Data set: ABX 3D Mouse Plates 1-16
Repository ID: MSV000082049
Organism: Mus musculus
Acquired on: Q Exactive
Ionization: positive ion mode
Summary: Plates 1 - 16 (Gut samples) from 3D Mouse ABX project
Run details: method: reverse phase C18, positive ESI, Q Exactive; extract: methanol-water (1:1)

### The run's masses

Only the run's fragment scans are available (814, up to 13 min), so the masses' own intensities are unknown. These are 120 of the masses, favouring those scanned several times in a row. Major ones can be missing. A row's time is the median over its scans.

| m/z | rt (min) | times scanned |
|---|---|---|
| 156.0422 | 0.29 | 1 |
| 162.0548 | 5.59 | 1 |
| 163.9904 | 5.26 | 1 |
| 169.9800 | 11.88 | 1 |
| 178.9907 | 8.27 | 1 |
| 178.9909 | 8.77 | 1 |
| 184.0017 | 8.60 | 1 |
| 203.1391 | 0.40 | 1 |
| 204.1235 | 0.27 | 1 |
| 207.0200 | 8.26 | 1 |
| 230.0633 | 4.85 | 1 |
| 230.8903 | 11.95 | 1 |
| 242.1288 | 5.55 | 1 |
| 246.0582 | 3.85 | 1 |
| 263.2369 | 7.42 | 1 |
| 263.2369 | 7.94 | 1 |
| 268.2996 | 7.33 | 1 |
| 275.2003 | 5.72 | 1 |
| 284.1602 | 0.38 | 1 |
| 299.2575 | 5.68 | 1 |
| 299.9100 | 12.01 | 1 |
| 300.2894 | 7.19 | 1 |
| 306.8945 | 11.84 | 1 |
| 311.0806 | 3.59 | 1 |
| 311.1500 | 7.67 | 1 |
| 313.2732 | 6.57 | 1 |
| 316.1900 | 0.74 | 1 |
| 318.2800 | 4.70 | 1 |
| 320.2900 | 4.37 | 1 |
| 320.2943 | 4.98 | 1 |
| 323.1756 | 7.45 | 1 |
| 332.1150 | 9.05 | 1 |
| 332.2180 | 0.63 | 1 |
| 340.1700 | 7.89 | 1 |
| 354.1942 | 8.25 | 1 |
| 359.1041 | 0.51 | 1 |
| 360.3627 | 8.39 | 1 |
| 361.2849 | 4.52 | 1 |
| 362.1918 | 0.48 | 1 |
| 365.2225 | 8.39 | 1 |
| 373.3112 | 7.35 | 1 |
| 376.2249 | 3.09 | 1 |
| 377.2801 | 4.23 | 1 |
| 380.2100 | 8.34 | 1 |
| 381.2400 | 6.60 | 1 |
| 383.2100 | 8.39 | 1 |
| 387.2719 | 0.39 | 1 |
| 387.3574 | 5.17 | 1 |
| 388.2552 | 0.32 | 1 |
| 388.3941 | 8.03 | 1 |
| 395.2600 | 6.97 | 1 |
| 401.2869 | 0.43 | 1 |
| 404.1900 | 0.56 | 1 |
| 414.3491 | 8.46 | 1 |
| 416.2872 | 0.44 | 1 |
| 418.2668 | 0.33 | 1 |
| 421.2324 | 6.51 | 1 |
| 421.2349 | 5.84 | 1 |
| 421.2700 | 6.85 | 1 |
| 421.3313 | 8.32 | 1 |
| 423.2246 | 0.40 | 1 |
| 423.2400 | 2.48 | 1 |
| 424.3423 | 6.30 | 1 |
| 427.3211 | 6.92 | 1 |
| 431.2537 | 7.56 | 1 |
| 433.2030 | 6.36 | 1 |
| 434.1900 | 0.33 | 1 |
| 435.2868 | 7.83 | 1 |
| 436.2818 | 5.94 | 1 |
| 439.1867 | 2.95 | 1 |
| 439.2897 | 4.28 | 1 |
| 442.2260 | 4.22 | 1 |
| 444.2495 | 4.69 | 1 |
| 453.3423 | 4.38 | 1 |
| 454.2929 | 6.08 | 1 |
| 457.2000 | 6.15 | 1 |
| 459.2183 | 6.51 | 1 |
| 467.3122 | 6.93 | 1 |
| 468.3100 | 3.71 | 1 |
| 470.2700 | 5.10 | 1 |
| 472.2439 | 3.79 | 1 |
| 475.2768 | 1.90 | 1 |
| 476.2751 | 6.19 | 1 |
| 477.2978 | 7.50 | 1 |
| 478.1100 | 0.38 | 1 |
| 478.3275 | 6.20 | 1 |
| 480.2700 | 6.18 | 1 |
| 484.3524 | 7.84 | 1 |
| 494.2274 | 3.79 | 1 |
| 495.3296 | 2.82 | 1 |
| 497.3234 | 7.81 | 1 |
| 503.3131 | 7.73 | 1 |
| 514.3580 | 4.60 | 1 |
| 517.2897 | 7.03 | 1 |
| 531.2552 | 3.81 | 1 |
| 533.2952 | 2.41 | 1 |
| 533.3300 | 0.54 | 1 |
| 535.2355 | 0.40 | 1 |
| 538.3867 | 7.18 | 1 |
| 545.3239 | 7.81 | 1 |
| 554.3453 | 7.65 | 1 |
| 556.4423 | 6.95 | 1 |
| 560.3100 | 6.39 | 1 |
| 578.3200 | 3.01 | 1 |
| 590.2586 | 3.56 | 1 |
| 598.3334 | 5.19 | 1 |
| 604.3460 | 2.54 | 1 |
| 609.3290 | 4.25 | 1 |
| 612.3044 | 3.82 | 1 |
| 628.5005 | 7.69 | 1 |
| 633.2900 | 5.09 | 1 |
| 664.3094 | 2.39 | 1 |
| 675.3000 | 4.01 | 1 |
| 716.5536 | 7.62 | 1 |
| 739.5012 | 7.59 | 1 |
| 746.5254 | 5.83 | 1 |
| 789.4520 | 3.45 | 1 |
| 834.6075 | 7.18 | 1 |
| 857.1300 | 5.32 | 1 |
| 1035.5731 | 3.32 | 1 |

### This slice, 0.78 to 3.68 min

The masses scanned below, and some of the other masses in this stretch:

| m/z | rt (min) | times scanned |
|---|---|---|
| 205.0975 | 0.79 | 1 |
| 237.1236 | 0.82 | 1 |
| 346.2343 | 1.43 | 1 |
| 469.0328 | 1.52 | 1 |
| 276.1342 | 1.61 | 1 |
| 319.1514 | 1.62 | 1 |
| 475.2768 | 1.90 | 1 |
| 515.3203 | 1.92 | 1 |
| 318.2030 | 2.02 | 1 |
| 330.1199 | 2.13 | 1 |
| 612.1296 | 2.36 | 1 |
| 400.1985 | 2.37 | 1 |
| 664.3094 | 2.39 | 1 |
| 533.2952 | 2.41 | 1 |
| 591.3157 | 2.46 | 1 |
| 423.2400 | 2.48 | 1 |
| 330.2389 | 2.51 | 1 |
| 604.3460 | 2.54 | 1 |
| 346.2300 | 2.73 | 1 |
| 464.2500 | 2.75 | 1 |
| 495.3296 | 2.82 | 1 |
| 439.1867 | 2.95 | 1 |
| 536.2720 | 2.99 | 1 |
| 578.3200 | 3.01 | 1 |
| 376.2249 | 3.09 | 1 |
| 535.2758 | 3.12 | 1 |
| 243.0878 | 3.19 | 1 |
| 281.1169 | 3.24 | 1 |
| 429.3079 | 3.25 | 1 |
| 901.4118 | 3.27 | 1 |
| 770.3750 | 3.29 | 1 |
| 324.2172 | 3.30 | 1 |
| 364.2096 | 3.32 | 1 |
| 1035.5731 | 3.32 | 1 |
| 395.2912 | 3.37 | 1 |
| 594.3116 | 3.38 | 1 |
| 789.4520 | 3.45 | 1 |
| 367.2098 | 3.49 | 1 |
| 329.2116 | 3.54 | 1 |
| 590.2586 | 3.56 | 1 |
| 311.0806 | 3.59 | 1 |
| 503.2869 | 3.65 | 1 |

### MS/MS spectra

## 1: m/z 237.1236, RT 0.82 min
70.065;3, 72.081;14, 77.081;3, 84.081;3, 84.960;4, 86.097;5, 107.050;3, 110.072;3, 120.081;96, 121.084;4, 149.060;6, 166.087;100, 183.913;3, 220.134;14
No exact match. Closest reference: Glycyl-L-phenylalanine, NCC(=O)NC(Cc1ccccc1)C(=O)O ([M+H]+ 223.1077), shifted by +14.0157 (+CH2). Likely C12H16N2O3, observed as [M+H]+. The formula is firmer than the structure.
Annotated peaks: 70.065: C4H8N+; 72.081: C4H10N+; 84.081: C5H10N+; 86.097: C5H12N+; 107.050: C7H7O+; 120.081: C8H10N+; 149.060: C9H9O2+; 166.087: C9H12NO2+

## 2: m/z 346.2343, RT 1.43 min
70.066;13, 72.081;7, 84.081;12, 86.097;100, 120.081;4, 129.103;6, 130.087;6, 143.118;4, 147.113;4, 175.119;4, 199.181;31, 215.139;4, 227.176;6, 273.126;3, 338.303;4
Likely formula C16H31N3O5 ([M+H]+, ion C16H32N3O5+).
Annotated peaks: 70.066: C4H8N+; 72.081: C4H10N+; 84.081: C5H10N+; 86.097: C5H12N+; 129.103: C6H13N2O+; 130.087: C6H12NO2+; 143.118: C7H15N2O+; 199.181: C11H23N2O+; 215.139: C10H19N2O3+; 227.176: C12H23N2O2+

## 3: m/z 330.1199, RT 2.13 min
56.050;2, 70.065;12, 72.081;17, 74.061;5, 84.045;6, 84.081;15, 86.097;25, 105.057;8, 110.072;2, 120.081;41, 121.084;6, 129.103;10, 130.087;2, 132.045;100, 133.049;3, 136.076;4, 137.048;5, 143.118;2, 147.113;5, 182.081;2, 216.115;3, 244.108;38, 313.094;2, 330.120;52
Level 4: C15H15N5O4 | [M+H]+.
Annotated peaks: 70.065: C4H8N+; 72.081: C4H10N+; 74.061: C3H8NO+; 84.045: C4H6NO+; 84.081: C5H10N+; 120.081: C8H10N+; 132.045: C8H6NO+; 244.108: C13H14N3O2+; 330.120: C15H16N5O4+ (precursor)

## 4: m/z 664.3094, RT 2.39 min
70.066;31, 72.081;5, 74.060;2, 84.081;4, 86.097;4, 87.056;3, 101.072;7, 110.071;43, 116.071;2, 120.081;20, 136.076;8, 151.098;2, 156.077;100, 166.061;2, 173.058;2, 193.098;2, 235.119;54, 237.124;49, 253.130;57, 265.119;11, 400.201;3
Ion formula C33H42N7O8+; adduct and structure open. Likely class: Polypeptides.
Annotated peaks: 70.066: C4H8N+; 72.081: C4H10N+; 101.072: C4H9N2O+; 110.071: C5H8N3+; 120.081: C8H10N+; 136.076: C8H10NO+; 156.077: C6H10N3O2+; 235.119: C11H15N4O2+; 237.124: C12H17N2O3+; 253.130: C11H17N4O3+; 265.119: C13H17N2O4+

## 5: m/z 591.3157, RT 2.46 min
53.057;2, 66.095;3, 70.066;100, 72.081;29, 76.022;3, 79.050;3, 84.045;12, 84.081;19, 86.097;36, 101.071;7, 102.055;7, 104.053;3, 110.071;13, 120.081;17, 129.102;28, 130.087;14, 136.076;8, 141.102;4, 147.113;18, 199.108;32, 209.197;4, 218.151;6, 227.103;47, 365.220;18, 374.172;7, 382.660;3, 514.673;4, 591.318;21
Likely formula C28H42N6O8 ([M+H]+, ion C28H43N6O8+).
Ranked candidates for C28H42N6O8 [M+H]+: CC(NC(=O)C(Cc1ccccc1)NC(=O)C(CCC(=O)O)NC(=O)C1CCCN1)C(=O)NC(CCCCN)C(=O)O (in silico) (0.22); other (0.78)
Annotated peaks: 70.066: C4H8N+; 72.081: C4H10N+; 84.045: C4H6NO+; 84.081: C5H10N+; 86.097: C5H12N+; 101.071: C4H9N2O+; 102.055: C4H8NO2+; 110.071: C5H8N3+; 120.081: C8H10N+; 129.102: C6H13N2O+; 130.087: C6H12NO2+; 136.076: C8H10NO+; 147.113: C6H15N2O2+; 199.108: C9H15N2O3+; 218.151: C9H20N3O3+; 227.103: C10H15N2O4+; 365.220: C18H29N4O4+; 374.172: C19H24N3O5+; 591.318: C28H43N6O8+ (precursor)

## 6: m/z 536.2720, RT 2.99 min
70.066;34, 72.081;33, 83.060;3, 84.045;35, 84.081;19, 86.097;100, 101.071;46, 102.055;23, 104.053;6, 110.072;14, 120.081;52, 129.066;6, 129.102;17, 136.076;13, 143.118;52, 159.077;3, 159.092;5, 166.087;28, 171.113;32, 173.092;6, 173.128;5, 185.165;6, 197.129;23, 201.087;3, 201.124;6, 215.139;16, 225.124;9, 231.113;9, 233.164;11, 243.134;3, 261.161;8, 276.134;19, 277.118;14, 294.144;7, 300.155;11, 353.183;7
Likely formula C25H37N5O8 ([M+H]+, ion C25H38N5O8+).
Ranked candidates for C25H37N5O8 [M+H]+: CC(C)CC(NC(=O)C(N)CCC(=O)O)C(=O)NC(CCC(N)=O)C(=O)NC(Cc1ccccc1)C(=O)O (in silico) (0.15); other (0.85)
Annotated peaks: 70.066: C4H8N+; 72.081: C4H10N+; 84.045: C4H6NO+; 84.081: C5H10N+; 86.097: C5H12N+; 101.071: C4H9N2O+; 102.055: C4H8NO2+; 110.072: C5H8N3+; 120.081: C8H10N+; 129.066: C5H9N2O2+; 129.102: C6H13N2O+; 136.076: C8H10NO+; 143.118: C7H15N2O+; 159.092: C10H11N2+; 166.087: C9H12NO2+; 171.113: C8H15N2O2+; 173.092: C7H13N2O3+; 173.128: C8H17N2O2+; 185.165: C10H21N2O+; 197.129: C10H17N2O2+; 201.124: C9H17N2O3+; 215.139: C10H19N2O3+; 225.124: C11H17N2O3+; 231.113: C13H15N2O2+; 233.164: C14H21N2O+; 261.161: C15H21N2O2+; 276.134: C14H18N3O3+; 277.118: C14H17N2O4+; 294.144: C14H20N3O4+; 300.155: C13H22N3O5+; 353.183: C16H25N4O5+

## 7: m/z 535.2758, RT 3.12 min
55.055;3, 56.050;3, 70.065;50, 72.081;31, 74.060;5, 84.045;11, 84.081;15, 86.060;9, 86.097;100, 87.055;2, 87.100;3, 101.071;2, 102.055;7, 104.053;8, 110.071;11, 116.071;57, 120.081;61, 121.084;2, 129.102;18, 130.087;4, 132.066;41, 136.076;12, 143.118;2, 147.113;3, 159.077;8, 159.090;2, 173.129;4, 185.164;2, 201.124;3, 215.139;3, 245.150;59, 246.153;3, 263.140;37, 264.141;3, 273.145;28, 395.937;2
Ion formula C26H39N4O8+; adduct and structure open.
Annotated peaks: 70.065: C4H8N+; 72.081: C4H10N+; 74.060: C3H8NO+; 84.045: C4H6NO+; 84.081: C5H10N+; 86.060: C4H8NO+; 86.097: C5H12N+; 102.055: C4H8NO2+; 110.071: C5H8N3+; 116.071: C5H10NO2+; 120.081: C8H10N+; 129.102: C6H13N2O+; 132.066: C5H10NO3+; 136.076: C8H10NO+; 159.077: C6H11N2O3+; 245.150: C11H21N2O4+; 263.140: C14H19N2O3+; 273.145: C12H21N2O5+

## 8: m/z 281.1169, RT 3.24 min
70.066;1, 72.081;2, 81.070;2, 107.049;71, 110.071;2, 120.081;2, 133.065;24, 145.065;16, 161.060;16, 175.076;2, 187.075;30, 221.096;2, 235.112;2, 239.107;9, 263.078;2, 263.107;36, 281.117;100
Ion formula C18H17O3+; adduct and structure open.
Annotated peaks: 107.049: C7H7O+; 133.065: C9H9O+; 145.065: C10H9O+; 161.060: C10H9O2+; 187.075: C12H11O2+; 239.107: C16H15O2+; 263.107: C18H15O2+; 281.117: C18H17O3+ (precursor)

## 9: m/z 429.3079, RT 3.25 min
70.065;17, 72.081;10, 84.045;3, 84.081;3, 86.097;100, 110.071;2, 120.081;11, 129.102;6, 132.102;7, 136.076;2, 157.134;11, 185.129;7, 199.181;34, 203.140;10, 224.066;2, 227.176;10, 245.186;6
Likely formula C21H40N4O5 ([M+H]+, ion C21H41N4O5+). Likely class: Polypeptides.
Annotated peaks: 70.065: C4H8N+; 72.081: C4H10N+; 86.097: C5H12N+; 120.081: C8H10N+; 129.102: C6H13N2O+; 132.102: C6H14NO2+; 157.134: C8H17N2O+; 185.129: C9H17N2O2+; 199.181: C11H23N2O+; 203.140: C9H19N2O3+; 227.176: C12H23N2O2+; 245.186: C12H25N2O3+

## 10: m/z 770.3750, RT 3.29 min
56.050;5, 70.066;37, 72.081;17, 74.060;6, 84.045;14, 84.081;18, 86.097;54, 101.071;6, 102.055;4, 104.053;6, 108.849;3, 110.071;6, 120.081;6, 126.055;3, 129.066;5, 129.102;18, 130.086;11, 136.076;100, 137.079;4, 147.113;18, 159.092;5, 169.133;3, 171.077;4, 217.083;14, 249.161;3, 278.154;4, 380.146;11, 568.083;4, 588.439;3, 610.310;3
Likely formula C34H55N7O11S ([M+H]+, ion C34H56N7O11S+).
Annotated peaks: 56.050: C3H6N+; 70.066: C4H8N+; 72.081: C4H10N+; 74.060: C3H8NO+; 84.045: C4H6NO+; 84.081: C5H10N+; 86.097: C5H12N+; 101.071: C4H9N2O+; 104.053: C4H10NS+; 110.071: C5H8N3+; 120.081: C8H10N+; 129.066: C5H9N2O2+; 129.102: C6H13N2O+; 130.086: C6H12NO2+; 136.076: C8H10NO+; 147.113: C6H15N2O2+; 159.092: C10H11N2+; 217.083: C8H13N2O5+

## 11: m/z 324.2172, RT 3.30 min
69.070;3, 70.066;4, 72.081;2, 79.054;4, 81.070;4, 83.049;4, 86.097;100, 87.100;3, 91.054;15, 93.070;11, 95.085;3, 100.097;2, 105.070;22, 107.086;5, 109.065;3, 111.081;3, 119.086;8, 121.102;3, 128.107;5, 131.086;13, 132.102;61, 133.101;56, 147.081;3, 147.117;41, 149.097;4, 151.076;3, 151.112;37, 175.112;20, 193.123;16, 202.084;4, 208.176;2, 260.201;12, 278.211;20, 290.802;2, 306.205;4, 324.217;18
[M+H]+, C18H29NO4, CCC=CCC1C(=O)CCC1CC(=O)NC(C(=O)O)C(C)CC, JA-L-Ile [level 2] Stereochemistry is not determined.
Annotated peaks: 69.070: C5H9+; 79.054: C6H7+; 81.070: C6H9+; 83.049: C5H7O+; 86.097: C5H12N+; 91.054: C7H7+; 93.070: C7H9+; 95.085: C7H11+; 105.070: C8H9+; 107.086: C8H11+; 109.065: C7H9O+; 111.081: C7H11O+; 119.086: C9H11+; 121.102: C9H13+; 128.107: C7H14NO+; 131.086: C10H11+; 132.102: C6H14NO2+; 133.101: C10H13+; 147.117: C11H15+; 149.097: C10H13O+; 151.112: C10H15O+; 175.112: C12H15O+; 193.123: C12H17O2+; 260.201: C17H26NO+; 278.211: C17H28NO2+; 324.217: C18H30NO4+ (precursor)

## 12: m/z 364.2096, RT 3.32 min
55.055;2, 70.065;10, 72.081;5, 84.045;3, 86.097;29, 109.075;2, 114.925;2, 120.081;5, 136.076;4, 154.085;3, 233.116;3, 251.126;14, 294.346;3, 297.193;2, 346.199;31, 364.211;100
Likely formula C18H31NO5 ([M+Na]+, ion C18H31NNaO5+).
Annotated peaks: 55.055: C4H7+; 70.065: C4H8N+; 72.081: C4H10N+; 84.045: C4H6NO+; 86.097: C5H12N+; 120.081: C8H10N+; 136.076: C8H10NO+; 154.085: C6H13NNaO2+; 251.126: C12H20NaO4+; 346.199: C18H29NNaO4+; 364.211: C18H31NNaO5+ (precursor)

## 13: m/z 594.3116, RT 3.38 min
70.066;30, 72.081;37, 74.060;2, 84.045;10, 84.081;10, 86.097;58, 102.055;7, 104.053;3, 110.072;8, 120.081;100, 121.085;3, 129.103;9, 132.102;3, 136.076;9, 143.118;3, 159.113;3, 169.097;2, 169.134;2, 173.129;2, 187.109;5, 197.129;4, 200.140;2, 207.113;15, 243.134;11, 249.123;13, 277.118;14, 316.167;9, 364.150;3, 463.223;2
Likely formula C28H43N5O9 ([M+H]+, ion C28H44N5O9+).
Annotated peaks: 70.066: C4H8N+; 72.081: C4H10N+; 84.045: C4H6NO+; 84.081: C5H10N+; 86.097: C5H12N+; 102.055: C4H8NO2+; 110.072: C5H8N3+; 120.081: C8H10N+; 129.103: C6H13N2O+; 136.076: C8H10NO+; 207.113: C11H15N2O2+; 243.134: C11H19N2O4+; 249.123: C13H17N2O3+; 316.167: C17H22N3O3+

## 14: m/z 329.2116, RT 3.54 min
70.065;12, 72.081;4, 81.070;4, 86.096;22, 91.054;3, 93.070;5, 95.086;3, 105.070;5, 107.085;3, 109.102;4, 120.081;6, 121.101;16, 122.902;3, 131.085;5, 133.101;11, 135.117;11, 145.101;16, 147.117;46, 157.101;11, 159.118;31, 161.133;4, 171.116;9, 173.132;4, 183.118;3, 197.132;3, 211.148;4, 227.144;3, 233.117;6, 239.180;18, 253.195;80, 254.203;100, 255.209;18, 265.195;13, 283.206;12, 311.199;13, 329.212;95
The ion is best explained as C21H29O3+.
Annotated peaks: 93.070: C7H9+; 105.070: C8H9+; 109.102: C8H13+; 121.101: C9H13+; 131.085: C10H11+; 133.101: C10H13+; 135.117: C10H15+; 145.101: C11H13+; 147.117: C11H15+; 157.101: C12H13+; 159.118: C12H15+; 161.133: C12H17+; 171.116: C13H15+; 173.132: C13H17+; 233.117: C14H17O3+; 239.180: C18H23+; 253.195: C19H25+; 254.203: C19H26+•; 265.195: C20H25+; 283.206: C20H27O+; 329.212: C21H29O3+ (precursor)

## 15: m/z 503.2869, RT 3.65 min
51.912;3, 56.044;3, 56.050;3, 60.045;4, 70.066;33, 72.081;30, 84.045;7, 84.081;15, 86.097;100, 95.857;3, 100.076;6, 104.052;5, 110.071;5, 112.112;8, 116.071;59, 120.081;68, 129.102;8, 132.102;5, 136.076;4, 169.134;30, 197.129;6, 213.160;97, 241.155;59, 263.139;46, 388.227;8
Ion formula C26H39N4O6+; adduct and structure open.
Annotated peaks: 70.066: C4H8N+; 72.081: C4H10N+; 84.045: C4H6NO+; 84.081: C5H10N+; 86.097: C5H12N+; 100.076: C5H10NO+; 110.071: C5H8N3+; 112.112: C7H14N+; 116.071: C5H10NO2+; 120.081: C8H10N+; 129.102: C6H13N2O+; 132.102: C6H14NO2+; 136.076: C8H10NO+; 169.134: C9H17N2O+; 197.129: C10H17N2O2+; 213.160: C11H21N2O2+; 241.155: C12H21N2O3+; 263.139: C14H19N2O3+

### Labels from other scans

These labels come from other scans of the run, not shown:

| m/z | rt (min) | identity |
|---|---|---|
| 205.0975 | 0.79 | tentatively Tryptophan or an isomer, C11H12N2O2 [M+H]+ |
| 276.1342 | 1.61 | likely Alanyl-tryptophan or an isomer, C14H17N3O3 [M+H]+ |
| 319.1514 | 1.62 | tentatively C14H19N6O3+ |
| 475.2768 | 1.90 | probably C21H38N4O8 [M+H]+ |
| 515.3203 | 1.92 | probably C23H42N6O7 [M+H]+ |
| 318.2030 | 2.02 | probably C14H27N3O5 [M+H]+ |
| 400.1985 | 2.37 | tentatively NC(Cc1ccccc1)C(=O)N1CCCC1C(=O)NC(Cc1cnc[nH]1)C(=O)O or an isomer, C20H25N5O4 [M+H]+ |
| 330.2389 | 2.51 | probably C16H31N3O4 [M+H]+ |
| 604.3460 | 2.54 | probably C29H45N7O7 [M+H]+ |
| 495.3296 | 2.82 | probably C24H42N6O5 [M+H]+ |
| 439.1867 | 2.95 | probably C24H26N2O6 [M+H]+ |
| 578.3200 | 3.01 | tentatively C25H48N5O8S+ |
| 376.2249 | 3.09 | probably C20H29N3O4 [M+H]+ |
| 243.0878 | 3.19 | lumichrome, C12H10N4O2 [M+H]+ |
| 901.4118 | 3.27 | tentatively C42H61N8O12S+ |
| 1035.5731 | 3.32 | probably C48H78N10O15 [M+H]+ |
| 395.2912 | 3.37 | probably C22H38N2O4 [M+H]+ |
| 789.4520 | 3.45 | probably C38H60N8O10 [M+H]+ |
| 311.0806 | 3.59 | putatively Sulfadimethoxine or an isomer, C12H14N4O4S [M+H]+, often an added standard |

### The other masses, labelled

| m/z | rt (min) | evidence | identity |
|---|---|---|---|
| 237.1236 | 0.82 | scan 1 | probably C12H16N2O3 [M+H]+ |
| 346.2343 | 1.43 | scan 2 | probably C16H31N3O5 [M+H]+ |
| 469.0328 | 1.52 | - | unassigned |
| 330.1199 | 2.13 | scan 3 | probably C15H15N5O4 [M+H]+ |
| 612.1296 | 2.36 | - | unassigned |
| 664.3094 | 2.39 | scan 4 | C33H42N7O8+ |
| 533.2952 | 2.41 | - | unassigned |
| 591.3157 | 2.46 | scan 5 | probably C28H42N6O8 [M+H]+ |
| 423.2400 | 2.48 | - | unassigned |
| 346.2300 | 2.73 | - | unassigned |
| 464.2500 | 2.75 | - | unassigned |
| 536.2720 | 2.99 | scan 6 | probably C25H37N5O8 [M+H]+ |
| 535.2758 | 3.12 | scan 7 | C26H39N4O8+ |
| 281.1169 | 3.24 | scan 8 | C18H17O3+ |
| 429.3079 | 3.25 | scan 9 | probably C21H40N4O5 [M+H]+ |
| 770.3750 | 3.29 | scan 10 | probably C34H55N7O11S [M+H]+ |
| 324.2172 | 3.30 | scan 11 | putatively JA-L-Ile or an isomer, C18H29NO4 [M+H]+ |
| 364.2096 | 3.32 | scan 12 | probably C18H31NO5 [M+Na]+ |
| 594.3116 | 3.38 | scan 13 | probably C28H43N5O9 [M+H]+ |
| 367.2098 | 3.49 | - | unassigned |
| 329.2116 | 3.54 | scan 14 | C21H29O3+ |
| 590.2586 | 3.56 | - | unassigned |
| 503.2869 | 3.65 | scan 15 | C26H39N4O6+ |